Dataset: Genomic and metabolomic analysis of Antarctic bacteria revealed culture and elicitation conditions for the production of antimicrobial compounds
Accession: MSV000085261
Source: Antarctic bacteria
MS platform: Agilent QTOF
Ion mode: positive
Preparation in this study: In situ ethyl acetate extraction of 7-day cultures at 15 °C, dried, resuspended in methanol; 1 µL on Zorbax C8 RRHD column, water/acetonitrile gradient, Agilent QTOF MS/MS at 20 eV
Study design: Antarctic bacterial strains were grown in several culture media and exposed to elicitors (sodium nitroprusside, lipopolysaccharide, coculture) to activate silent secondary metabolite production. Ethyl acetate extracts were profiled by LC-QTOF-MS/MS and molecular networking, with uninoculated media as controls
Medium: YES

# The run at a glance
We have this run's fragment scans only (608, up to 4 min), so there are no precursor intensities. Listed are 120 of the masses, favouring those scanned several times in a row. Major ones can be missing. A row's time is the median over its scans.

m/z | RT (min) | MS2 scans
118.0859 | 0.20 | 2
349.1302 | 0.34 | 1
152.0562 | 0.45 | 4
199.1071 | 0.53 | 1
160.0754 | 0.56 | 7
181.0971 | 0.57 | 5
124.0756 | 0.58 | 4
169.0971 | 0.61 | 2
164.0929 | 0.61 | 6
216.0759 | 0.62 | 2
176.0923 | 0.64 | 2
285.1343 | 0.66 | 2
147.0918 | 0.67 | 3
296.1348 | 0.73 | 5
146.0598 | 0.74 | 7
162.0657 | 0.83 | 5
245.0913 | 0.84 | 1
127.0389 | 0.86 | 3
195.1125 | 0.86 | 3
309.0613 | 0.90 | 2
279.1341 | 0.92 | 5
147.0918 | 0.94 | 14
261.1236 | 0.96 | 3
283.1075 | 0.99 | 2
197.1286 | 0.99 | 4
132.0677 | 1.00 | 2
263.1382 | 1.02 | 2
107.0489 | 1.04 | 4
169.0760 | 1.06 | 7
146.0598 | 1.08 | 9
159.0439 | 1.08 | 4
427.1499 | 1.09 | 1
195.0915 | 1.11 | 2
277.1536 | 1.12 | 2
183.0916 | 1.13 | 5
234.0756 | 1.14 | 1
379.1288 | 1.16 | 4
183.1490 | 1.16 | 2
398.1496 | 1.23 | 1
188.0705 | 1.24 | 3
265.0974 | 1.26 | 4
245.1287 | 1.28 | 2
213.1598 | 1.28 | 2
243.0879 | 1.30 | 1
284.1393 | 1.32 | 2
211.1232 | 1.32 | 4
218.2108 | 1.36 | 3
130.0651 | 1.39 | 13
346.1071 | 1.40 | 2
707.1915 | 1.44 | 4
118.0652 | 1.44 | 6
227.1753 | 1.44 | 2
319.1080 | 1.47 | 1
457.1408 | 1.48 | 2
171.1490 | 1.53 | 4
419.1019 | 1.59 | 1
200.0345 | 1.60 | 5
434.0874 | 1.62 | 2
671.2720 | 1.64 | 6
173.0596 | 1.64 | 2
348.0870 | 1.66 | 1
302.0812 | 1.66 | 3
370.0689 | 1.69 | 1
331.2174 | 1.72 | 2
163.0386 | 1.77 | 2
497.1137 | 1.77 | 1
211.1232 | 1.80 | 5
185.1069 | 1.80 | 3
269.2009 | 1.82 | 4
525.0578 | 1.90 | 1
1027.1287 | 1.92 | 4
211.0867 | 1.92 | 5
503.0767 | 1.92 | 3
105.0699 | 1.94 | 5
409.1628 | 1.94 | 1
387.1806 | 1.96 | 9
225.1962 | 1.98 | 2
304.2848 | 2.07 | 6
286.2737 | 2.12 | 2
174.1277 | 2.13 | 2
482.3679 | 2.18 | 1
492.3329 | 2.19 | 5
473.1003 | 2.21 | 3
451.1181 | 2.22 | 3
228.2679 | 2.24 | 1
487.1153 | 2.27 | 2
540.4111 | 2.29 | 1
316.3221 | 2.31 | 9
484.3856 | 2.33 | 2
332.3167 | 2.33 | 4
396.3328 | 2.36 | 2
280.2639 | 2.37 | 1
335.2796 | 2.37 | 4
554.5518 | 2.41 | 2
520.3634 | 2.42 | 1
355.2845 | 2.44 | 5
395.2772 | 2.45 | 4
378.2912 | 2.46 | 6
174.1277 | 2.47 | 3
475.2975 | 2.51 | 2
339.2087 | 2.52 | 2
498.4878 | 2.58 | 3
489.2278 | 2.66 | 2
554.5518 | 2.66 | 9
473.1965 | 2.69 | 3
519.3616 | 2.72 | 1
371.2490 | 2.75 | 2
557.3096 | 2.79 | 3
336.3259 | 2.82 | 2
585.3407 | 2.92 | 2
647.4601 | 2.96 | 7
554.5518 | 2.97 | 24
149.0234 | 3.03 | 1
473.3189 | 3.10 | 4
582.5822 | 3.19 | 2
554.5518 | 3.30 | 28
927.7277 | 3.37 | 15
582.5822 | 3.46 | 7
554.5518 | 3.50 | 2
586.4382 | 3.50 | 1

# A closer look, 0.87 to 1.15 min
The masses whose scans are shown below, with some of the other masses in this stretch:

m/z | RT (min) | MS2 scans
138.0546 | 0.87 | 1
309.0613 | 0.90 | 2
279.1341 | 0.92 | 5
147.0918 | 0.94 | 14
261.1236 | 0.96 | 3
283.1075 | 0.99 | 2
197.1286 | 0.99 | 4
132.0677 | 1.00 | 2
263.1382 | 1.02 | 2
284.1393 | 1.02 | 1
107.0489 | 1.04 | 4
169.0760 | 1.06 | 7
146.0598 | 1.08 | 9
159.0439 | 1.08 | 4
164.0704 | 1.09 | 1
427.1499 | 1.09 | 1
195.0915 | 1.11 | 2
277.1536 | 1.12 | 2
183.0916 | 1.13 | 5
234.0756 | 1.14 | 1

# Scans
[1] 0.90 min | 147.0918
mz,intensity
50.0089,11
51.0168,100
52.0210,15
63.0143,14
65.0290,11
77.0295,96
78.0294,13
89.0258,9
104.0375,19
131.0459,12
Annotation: Tentative composition C9H11N2+. Much of the strong signal is not assigned to this ion.

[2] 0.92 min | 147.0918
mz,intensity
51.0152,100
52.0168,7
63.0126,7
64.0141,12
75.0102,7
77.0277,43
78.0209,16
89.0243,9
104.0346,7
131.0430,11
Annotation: Composition C9H11N2+; not identified further. A better scan would help confirm this. Much of the strong signal is not assigned to this ion.

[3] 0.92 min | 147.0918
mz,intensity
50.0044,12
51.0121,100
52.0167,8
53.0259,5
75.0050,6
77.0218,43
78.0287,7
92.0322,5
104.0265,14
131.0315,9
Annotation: Composition C9H11N2+; not identified further. This ion alone may not settle the call. Much of the strong signal is not assigned to this ion.

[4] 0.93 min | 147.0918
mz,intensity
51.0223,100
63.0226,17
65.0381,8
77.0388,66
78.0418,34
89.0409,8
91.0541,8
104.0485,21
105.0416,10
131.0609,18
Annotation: Likely Dimethylbenzimidazole, Cc1cc2nc[nH]c2cc1C (C9H10N2, [M+H]+). (p = 0.72).
Annotated peaks: 51.0223 C4H3+ (C5H8N2 lost); 63.0226 C5H3+ (C4H8N2 lost); 65.0381 C5H5+ (C4H6N2 lost); 77.0388 C6H5+ phenyl; 91.0541 C7H7+ (C2H4N2 lost); 104.0485 C7H6N+ (C2H5N lost); 131.0609 C8H7N2+ (CH4 lost)
Chance of each structure for C9H10N2 [M+H]+: Dimethylbenzimidazole, Cc1cc2nc[nH]c2cc1C 0.72; other 0.28

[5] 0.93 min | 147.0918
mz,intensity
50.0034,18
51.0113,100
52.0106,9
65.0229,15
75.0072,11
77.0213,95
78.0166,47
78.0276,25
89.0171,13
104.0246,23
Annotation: Tentative composition C9H11N2+. This ion alone may not settle the call. Much of the strong signal is not assigned to this ion.

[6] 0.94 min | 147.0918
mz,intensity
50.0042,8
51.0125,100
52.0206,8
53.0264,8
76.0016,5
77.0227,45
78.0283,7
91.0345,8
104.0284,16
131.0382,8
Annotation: Tentative composition C9H11N2+. This ion alone may not settle the call. Much of the strong signal is not assigned to this ion.

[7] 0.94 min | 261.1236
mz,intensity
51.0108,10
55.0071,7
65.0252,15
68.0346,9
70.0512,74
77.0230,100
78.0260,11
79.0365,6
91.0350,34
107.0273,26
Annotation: [M+H]+ of C14H16N2O3; probably cyclo(tyrosyl-prolyl), O=C1NC(Cc2ccc(O)cc2)C(=O)N2CCCC12 or a near isomer. (p = 0.85). Class: Carboxylic acids and derivatives. A better scan would help confirm this.
Annotated peaks: 77.0230 C2H5O3+

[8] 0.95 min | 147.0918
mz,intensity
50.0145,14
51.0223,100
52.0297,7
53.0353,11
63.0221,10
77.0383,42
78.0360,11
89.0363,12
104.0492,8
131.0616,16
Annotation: Likely Dimethylbenzimidazole, Cc1cc2nc[nH]c2cc1C (C9H10N2, [M+H]+). (p = 0.73).
Annotated peaks: 51.0223 C4H3+ (C5H8N2 lost); 63.0221 C5H3+ (C4H8N2 lost); 77.0383 C6H5+ phenyl; 104.0492 C7H6N+ (C2H5N lost)
Chance of each structure for C9H10N2 [M+H]+: Dimethylbenzimidazole, Cc1cc2nc[nH]c2cc1C 0.73; other 0.27

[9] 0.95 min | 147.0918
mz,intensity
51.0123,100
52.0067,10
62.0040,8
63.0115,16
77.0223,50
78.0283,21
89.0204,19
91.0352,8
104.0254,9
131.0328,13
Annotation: Tentative composition C9H11N2+. This ion alone may not settle the call. Much of the strong signal is not assigned to this ion.

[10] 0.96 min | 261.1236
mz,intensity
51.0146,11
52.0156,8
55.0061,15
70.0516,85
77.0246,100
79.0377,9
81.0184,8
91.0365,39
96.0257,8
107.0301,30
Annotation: [M+H]+ of C14H16N2O3; a weak lead is cyclo(tyrosyl-prolyl), O=C1NC(Cc2ccc(O)cc2)C(=O)N2CCCC12 or something close to it. (p = 0.67). Class: Carboxylic acids and derivatives. A better scan would help confirm this.
Annotated peaks: 77.0246 C2H5O3+; 79.0377 C2H7O3+

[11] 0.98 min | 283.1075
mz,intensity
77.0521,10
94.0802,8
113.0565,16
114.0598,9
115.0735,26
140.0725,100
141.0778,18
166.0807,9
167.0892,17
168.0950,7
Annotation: Elutes with scan 7, and the two masses fit one molecule, C14H16N2O3, as [M+H]+ there and [M+Na]+ here. Without that clue: Composition C16H15N2O3+; not identified further. A better scan would help confirm this. Much of the strong signal is not assigned to this ion.

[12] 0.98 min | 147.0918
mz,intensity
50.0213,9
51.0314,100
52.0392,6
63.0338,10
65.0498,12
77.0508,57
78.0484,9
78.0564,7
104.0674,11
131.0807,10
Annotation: Composition C9H11N2+; not identified further. A better scan would help confirm this. Much of the strong signal is not assigned to this ion.

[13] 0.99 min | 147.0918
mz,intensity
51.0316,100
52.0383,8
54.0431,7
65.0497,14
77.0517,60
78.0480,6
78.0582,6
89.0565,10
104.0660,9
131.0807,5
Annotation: Tentative composition C9H11N2+. A better scan would help confirm this. Much of the strong signal is not assigned to this ion.

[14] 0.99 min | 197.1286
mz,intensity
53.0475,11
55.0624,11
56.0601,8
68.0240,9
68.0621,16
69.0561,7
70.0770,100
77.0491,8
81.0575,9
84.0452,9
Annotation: Likely formula C10H16N2O2 ([M+H]+, ion C10H17N2O2+). A better scan would help confirm this. (p = 0.71).
Annotated peaks: 84.0452 C4H6NO+

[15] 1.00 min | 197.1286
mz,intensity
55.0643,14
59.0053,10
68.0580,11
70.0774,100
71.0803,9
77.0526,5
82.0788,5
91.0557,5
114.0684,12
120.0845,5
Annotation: Likely formula C10H16N2O2 ([M+H]+, ion C10H17N2O2+). A better scan would help confirm this. (p = 0.76)

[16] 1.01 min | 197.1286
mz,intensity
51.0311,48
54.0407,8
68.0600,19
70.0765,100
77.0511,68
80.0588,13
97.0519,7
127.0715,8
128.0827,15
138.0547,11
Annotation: Tentative composition C10H17N2O2+. A better scan would help confirm this.

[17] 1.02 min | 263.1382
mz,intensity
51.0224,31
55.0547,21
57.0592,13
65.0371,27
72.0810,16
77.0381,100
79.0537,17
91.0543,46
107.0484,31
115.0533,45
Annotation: Likely formula C14H18N2O3 ([M+H]+, ion C14H19N2O3+). (p = 0.94).
Annotated peaks: 51.0224 C4H3+; 55.0547 C4H7+; 65.0371 C5H5+; 72.0810 C4H10N+; 77.0381 C6H5+; 79.0537 C6H7+; 91.0543 C7H7+; 107.0484 C7H7O+; 115.0533 C9H7+

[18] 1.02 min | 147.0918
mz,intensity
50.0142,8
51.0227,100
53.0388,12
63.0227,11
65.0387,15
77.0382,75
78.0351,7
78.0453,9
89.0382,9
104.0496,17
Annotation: Likely Dimethylbenzimidazole, Cc1cc2nc[nH]c2cc1C (C9H10N2, [M+H]+). (p = 0.72).
Annotated peaks: 51.0227 C4H3+ (C5H8N2 lost); 53.0388 C4H5+ (C5H6N2 lost); 63.0227 C5H3+ (C4H8N2 lost); 65.0387 C5H5+ (C4H6N2 lost); 77.0382 C6H5+ phenyl; 78.0351 C5H4N+ (C4H7N lost); 89.0382 C7H5+ (C2H6N2 lost); 104.0496 C7H6N+ (C2H5N lost)
Chance of each structure for C9H10N2 [M+H]+: Dimethylbenzimidazole, Cc1cc2nc[nH]c2cc1C 0.72; other 0.28

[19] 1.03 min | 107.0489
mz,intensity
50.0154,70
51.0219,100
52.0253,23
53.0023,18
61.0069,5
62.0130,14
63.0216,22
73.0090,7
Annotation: Composition C7H7O+; not identified further. A better scan would help confirm this. (p = 0.97).
Annotated peaks: 51.0219 C4H3+ (C3H4O lost); 53.0023 C3HO+ (C4H6 lost); 63.0216 C5H3+ (C2H4O lost)

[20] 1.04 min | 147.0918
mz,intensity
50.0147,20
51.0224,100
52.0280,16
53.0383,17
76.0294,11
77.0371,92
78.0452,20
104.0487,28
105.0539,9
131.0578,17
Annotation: Likely Dimethylbenzimidazole, Cc1cc2nc[nH]c2cc1C (C9H10N2, [M+H]+). (p = 0.71).
Annotated peaks: 51.0224 C4H3+ (C5H8N2 lost); 53.0383 C4H5+ (C5H6N2 lost); 77.0371 C6H5+ phenyl; 104.0487 C7H6N+ (C2H5N lost)
Chance of each structure for C9H10N2 [M+H]+: Dimethylbenzimidazole, Cc1cc2nc[nH]c2cc1C 0.71; other 0.29

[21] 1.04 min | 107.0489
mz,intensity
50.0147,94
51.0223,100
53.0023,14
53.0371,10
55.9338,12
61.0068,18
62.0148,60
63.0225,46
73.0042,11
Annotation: Composition C7H7O+; not identified further. (p = 0.99).
Annotated peaks: 51.0223 C4H3+ (C3H4O lost); 53.0023 C3HO+ (C4H6 lost); 53.0371 C4H5+ (C3H2O lost); 63.0225 C5H3+ (C2H4O lost)

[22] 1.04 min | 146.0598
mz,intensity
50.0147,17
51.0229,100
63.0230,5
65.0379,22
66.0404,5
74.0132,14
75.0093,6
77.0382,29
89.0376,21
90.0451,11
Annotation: Composition C9H8NO+; not identified further. (p = 1.00).
Annotated peaks: 51.0229 C4H3+ (C5H5NO lost); 63.0230 C5H3+ (C4H5NO lost); 65.0379 C5H5+ (C4H3NO lost); 77.0382 C6H5+ (C3H3NO lost); 89.0376 C7H5+ (C2H3NO lost)

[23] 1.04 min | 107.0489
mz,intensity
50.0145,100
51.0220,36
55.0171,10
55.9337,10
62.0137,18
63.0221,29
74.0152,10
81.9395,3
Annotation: Composition C7H7O+; not identified further. (p = 0.99).
Annotated peaks: 51.0220 C4H3+ (C3H4O lost); 55.0171 C3H3O+ (C4H4 lost); 63.0221 C5H3+ (C2H4O lost)

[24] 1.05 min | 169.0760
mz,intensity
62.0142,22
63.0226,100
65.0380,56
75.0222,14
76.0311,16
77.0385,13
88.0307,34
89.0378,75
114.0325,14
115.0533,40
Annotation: Tentatively Norharman, c1ccc2c(c1)[nH]c1cnccc12 (C11H8N2, [M+H]+). (p = 0.52).
Annotated peaks: 63.0226 C5H3+; 65.0380 C5H5+; 77.0385 C6H5+ (C5H4N2 lost); 89.0378 C7H5+ (C4H4N2 lost); 115.0533 C9H7+ (C2H2N2 lost)
Chance of each structure for C11H8N2 [M+H]+: Norharman, c1ccc2c(c1)[nH]c1cnccc12 0.52; C1=Cc2c[nH]c3cccc(c23)C=N1 0.04; other 0.44

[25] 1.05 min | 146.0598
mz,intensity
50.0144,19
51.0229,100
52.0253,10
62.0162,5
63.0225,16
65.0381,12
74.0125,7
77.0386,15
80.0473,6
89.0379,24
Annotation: Composition C9H8NO+; not identified further. (p = 1.00).
Annotated peaks: 51.0229 C4H3+ (C5H5NO lost); 63.0225 C5H3+ (C4H5NO lost); 65.0381 C5H5+ (C4H3NO lost); 77.0386 C6H5+ (C3H3NO lost); 89.0379 C7H5+ (C2H3NO lost)

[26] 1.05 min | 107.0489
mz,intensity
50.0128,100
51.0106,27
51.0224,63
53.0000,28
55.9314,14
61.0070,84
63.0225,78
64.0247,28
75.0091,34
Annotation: Tentative composition C7H7O+. Much of the strong signal is not assigned to this ion.

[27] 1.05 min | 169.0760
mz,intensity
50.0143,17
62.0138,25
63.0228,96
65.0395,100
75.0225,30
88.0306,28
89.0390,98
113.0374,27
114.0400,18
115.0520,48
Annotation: Tentatively Norharman, c1ccc2c(c1)[nH]c1cnccc12 (C11H8N2, [M+H]+). (p = 0.53).
Annotated peaks: 63.0228 C5H3+; 65.0395 C5H5+; 89.0390 C7H5+ (C4H4N2 lost); 113.0374 C9H5+ (C2H4N2 lost)
Chance of each structure for C11H8N2 [M+H]+: Norharman, c1ccc2c(c1)[nH]c1cnccc12 0.53; C1=Cc2c[nH]c3cccc(c23)C=N1 0.04; other 0.43

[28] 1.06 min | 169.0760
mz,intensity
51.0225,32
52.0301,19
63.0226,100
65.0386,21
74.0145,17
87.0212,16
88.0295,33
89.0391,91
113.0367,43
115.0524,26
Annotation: Tentatively Norharman, c1ccc2c(c1)[nH]c1cnccc12 (C11H8N2, [M+H]+). (p = 0.53).
Annotated peaks: 51.0225 C4H3+; 63.0226 C5H3+; 65.0386 C5H5+; 89.0391 C7H5+ (C4H4N2 lost); 113.0367 C9H5+ (C2H4N2 lost); 115.0524 C9H7+ (C2H2N2 lost)
Chance of each structure for C11H8N2 [M+H]+: Norharman, c1ccc2c(c1)[nH]c1cnccc12 0.53; C1=Cc2c[nH]c3cccc(c23)C=N1 0.04; other 0.43

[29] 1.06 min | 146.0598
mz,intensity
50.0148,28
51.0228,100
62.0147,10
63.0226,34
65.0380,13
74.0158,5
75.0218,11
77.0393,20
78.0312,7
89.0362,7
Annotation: Composition C9H8NO+; not identified further. (p = 1.00).
Annotated peaks: 51.0228 C4H3+ (C5H5NO lost); 63.0226 C5H3+ (C4H5NO lost); 65.0380 C5H5+ (C4H3NO lost); 77.0393 C6H5+ (C3H3NO lost)

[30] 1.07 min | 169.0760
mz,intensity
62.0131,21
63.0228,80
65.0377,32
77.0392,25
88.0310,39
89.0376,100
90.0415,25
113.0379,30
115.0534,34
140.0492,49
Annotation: Tentatively Norharman, c1ccc2c(c1)[nH]c1cnccc12 (C11H8N2, [M+H]+). (p = 0.53).
Annotated peaks: 63.0228 C5H3+; 65.0377 C5H5+; 77.0392 C6H5+ (C5H4N2 lost); 89.0376 C7H5+ (C4H4N2 lost); 113.0379 C9H5+ (C2H4N2 lost); 115.0534 C9H7+ (C2H2N2 lost); 140.0492 C10H6N+ (CH3N lost)
Chance of each structure for C11H8N2 [M+H]+: Norharman, c1ccc2c(c1)[nH]c1cnccc12 0.53; C1=Cc2c[nH]c3cccc(c23)C=N1 0.04; other 0.43

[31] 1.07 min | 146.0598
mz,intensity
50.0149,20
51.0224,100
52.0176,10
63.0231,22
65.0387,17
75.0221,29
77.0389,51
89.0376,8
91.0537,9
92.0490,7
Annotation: Composition C9H8NO+; not identified further. (p = 1.00).
Annotated peaks: 51.0224 C4H3+ (C5H5NO lost); 52.0176 C3H2N+ (C6H6O lost); 63.0231 C5H3+ (C4H5NO lost); 65.0387 C5H5+ (C4H3NO lost); 77.0389 C6H5+ (C3H3NO lost); 89.0376 C7H5+ (C2H3NO lost); 91.0537 C7H7+ (C2HNO lost); 92.0490 C6H6N+ (C3H2O lost)

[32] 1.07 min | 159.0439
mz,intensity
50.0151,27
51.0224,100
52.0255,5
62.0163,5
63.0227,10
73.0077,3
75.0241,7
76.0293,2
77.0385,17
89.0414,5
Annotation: Composition C10H7O2+; not identified further. (p = 1.00).
Annotated peaks: 51.0224 C4H3+; 63.0227 C5H3+ (C5H4O2 lost); 77.0385 C6H5+ (C4H2O2 lost)

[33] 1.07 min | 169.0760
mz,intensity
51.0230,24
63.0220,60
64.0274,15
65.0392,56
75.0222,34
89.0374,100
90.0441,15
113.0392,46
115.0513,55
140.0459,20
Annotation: Tentatively Norharman, c1ccc2c(c1)[nH]c1cnccc12 (C11H8N2, [M+H]+). (p = 0.52).
Annotated peaks: 51.0230 C4H3+; 63.0220 C5H3+; 65.0392 C5H5+; 89.0374 C7H5+ (C4H4N2 lost); 113.0392 C9H5+ (C2H4N2 lost)
Chance of each structure for C11H8N2 [M+H]+: Norharman, c1ccc2c(c1)[nH]c1cnccc12 0.52; C1=Cc2c[nH]c3cccc(c23)C=N1 0.04; other 0.44

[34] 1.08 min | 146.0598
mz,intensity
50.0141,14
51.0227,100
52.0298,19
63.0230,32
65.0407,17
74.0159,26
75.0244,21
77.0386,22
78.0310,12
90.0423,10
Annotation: Composition C9H8NO+; not identified further. (p = 1.00).
Annotated peaks: 51.0227 C4H3+ (C5H5NO lost); 63.0230 C5H3+ (C4H5NO lost); 77.0386 C6H5+ (C3H3NO lost)

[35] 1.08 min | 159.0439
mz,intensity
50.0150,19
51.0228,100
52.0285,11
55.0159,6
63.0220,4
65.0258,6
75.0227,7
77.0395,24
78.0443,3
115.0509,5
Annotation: Composition C10H7O2+; not identified further. (p = 1.00).
Annotated peaks: 51.0228 C4H3+; 63.0220 C5H3+ (C5H4O2 lost); 77.0395 C6H5+ (C4H2O2 lost)

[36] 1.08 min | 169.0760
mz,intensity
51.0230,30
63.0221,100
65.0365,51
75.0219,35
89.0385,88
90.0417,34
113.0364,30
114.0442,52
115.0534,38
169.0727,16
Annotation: Tentatively Norharman, c1ccc2c(c1)[nH]c1cnccc12 (C11H8N2, [M+H]+). (p = 0.53).
Annotated peaks: 51.0230 C4H3+; 63.0221 C5H3+; 89.0385 C7H5+ (C4H4N2 lost); 115.0534 C9H7+ (C2H2N2 lost)
Chance of each structure for C11H8N2 [M+H]+: Norharman, c1ccc2c(c1)[nH]c1cnccc12 0.53; C1=Cc2c[nH]c3cccc(c23)C=N1 0.04; other 0.43

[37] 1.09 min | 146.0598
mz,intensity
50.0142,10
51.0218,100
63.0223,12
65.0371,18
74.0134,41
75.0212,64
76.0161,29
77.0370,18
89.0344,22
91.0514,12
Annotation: Composition C9H8NO+; not identified further. (p = 1.00).
Annotated peaks: 51.0218 C4H3+ (C5H5NO lost); 63.0223 C5H3+ (C4H5NO lost); 65.0371 C5H5+ (C4H3NO lost); 77.0370 C6H5+ (C3H3NO lost)

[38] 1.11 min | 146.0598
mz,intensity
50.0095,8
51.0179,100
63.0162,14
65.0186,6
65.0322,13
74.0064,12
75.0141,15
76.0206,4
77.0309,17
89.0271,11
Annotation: Composition C9H8NO+; not identified further. Much of the strong signal is not assigned to this ion.

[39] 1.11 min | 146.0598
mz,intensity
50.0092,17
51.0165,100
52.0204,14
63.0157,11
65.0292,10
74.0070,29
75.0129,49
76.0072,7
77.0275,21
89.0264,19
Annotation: Composition C9H8NO+; not identified further. Much of the strong signal is not assigned to this ion.

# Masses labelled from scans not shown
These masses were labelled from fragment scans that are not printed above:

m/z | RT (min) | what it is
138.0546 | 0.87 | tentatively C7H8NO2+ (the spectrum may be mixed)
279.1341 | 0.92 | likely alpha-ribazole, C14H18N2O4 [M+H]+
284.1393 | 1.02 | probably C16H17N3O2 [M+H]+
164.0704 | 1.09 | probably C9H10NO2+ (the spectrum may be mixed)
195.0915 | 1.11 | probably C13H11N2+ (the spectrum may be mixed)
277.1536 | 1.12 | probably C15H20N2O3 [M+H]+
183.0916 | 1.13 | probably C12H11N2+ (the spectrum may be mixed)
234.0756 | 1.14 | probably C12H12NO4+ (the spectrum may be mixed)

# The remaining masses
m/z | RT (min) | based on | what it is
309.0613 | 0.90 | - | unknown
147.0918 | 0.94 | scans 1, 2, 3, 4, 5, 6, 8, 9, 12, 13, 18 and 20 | likely Dimethylbenzimidazole, C9H10N2 [M+H]+
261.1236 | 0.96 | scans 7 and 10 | likely cyclo(tyrosyl-prolyl) or an isomer, C14H16N2O3 [M+H]+
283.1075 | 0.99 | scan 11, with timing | probably C16H15N2O3+ (the spectrum may be mixed), though it may just be [M+Na]+ of the molecule that gives 261.1236 (likely cyclo(tyrosyl-prolyl) or an isomer)
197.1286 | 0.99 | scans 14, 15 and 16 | probably C10H16N2O2 [M+H]+
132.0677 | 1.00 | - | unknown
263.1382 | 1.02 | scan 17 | probably C14H18N2O3 [M+H]+
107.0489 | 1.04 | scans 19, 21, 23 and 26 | probably C7H7O+
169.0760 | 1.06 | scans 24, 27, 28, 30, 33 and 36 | tentatively Norharman, C11H8N2 [M+H]+
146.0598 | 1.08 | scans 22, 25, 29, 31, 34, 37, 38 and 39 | C9H8NO+
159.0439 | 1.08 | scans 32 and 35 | C10H7O2+
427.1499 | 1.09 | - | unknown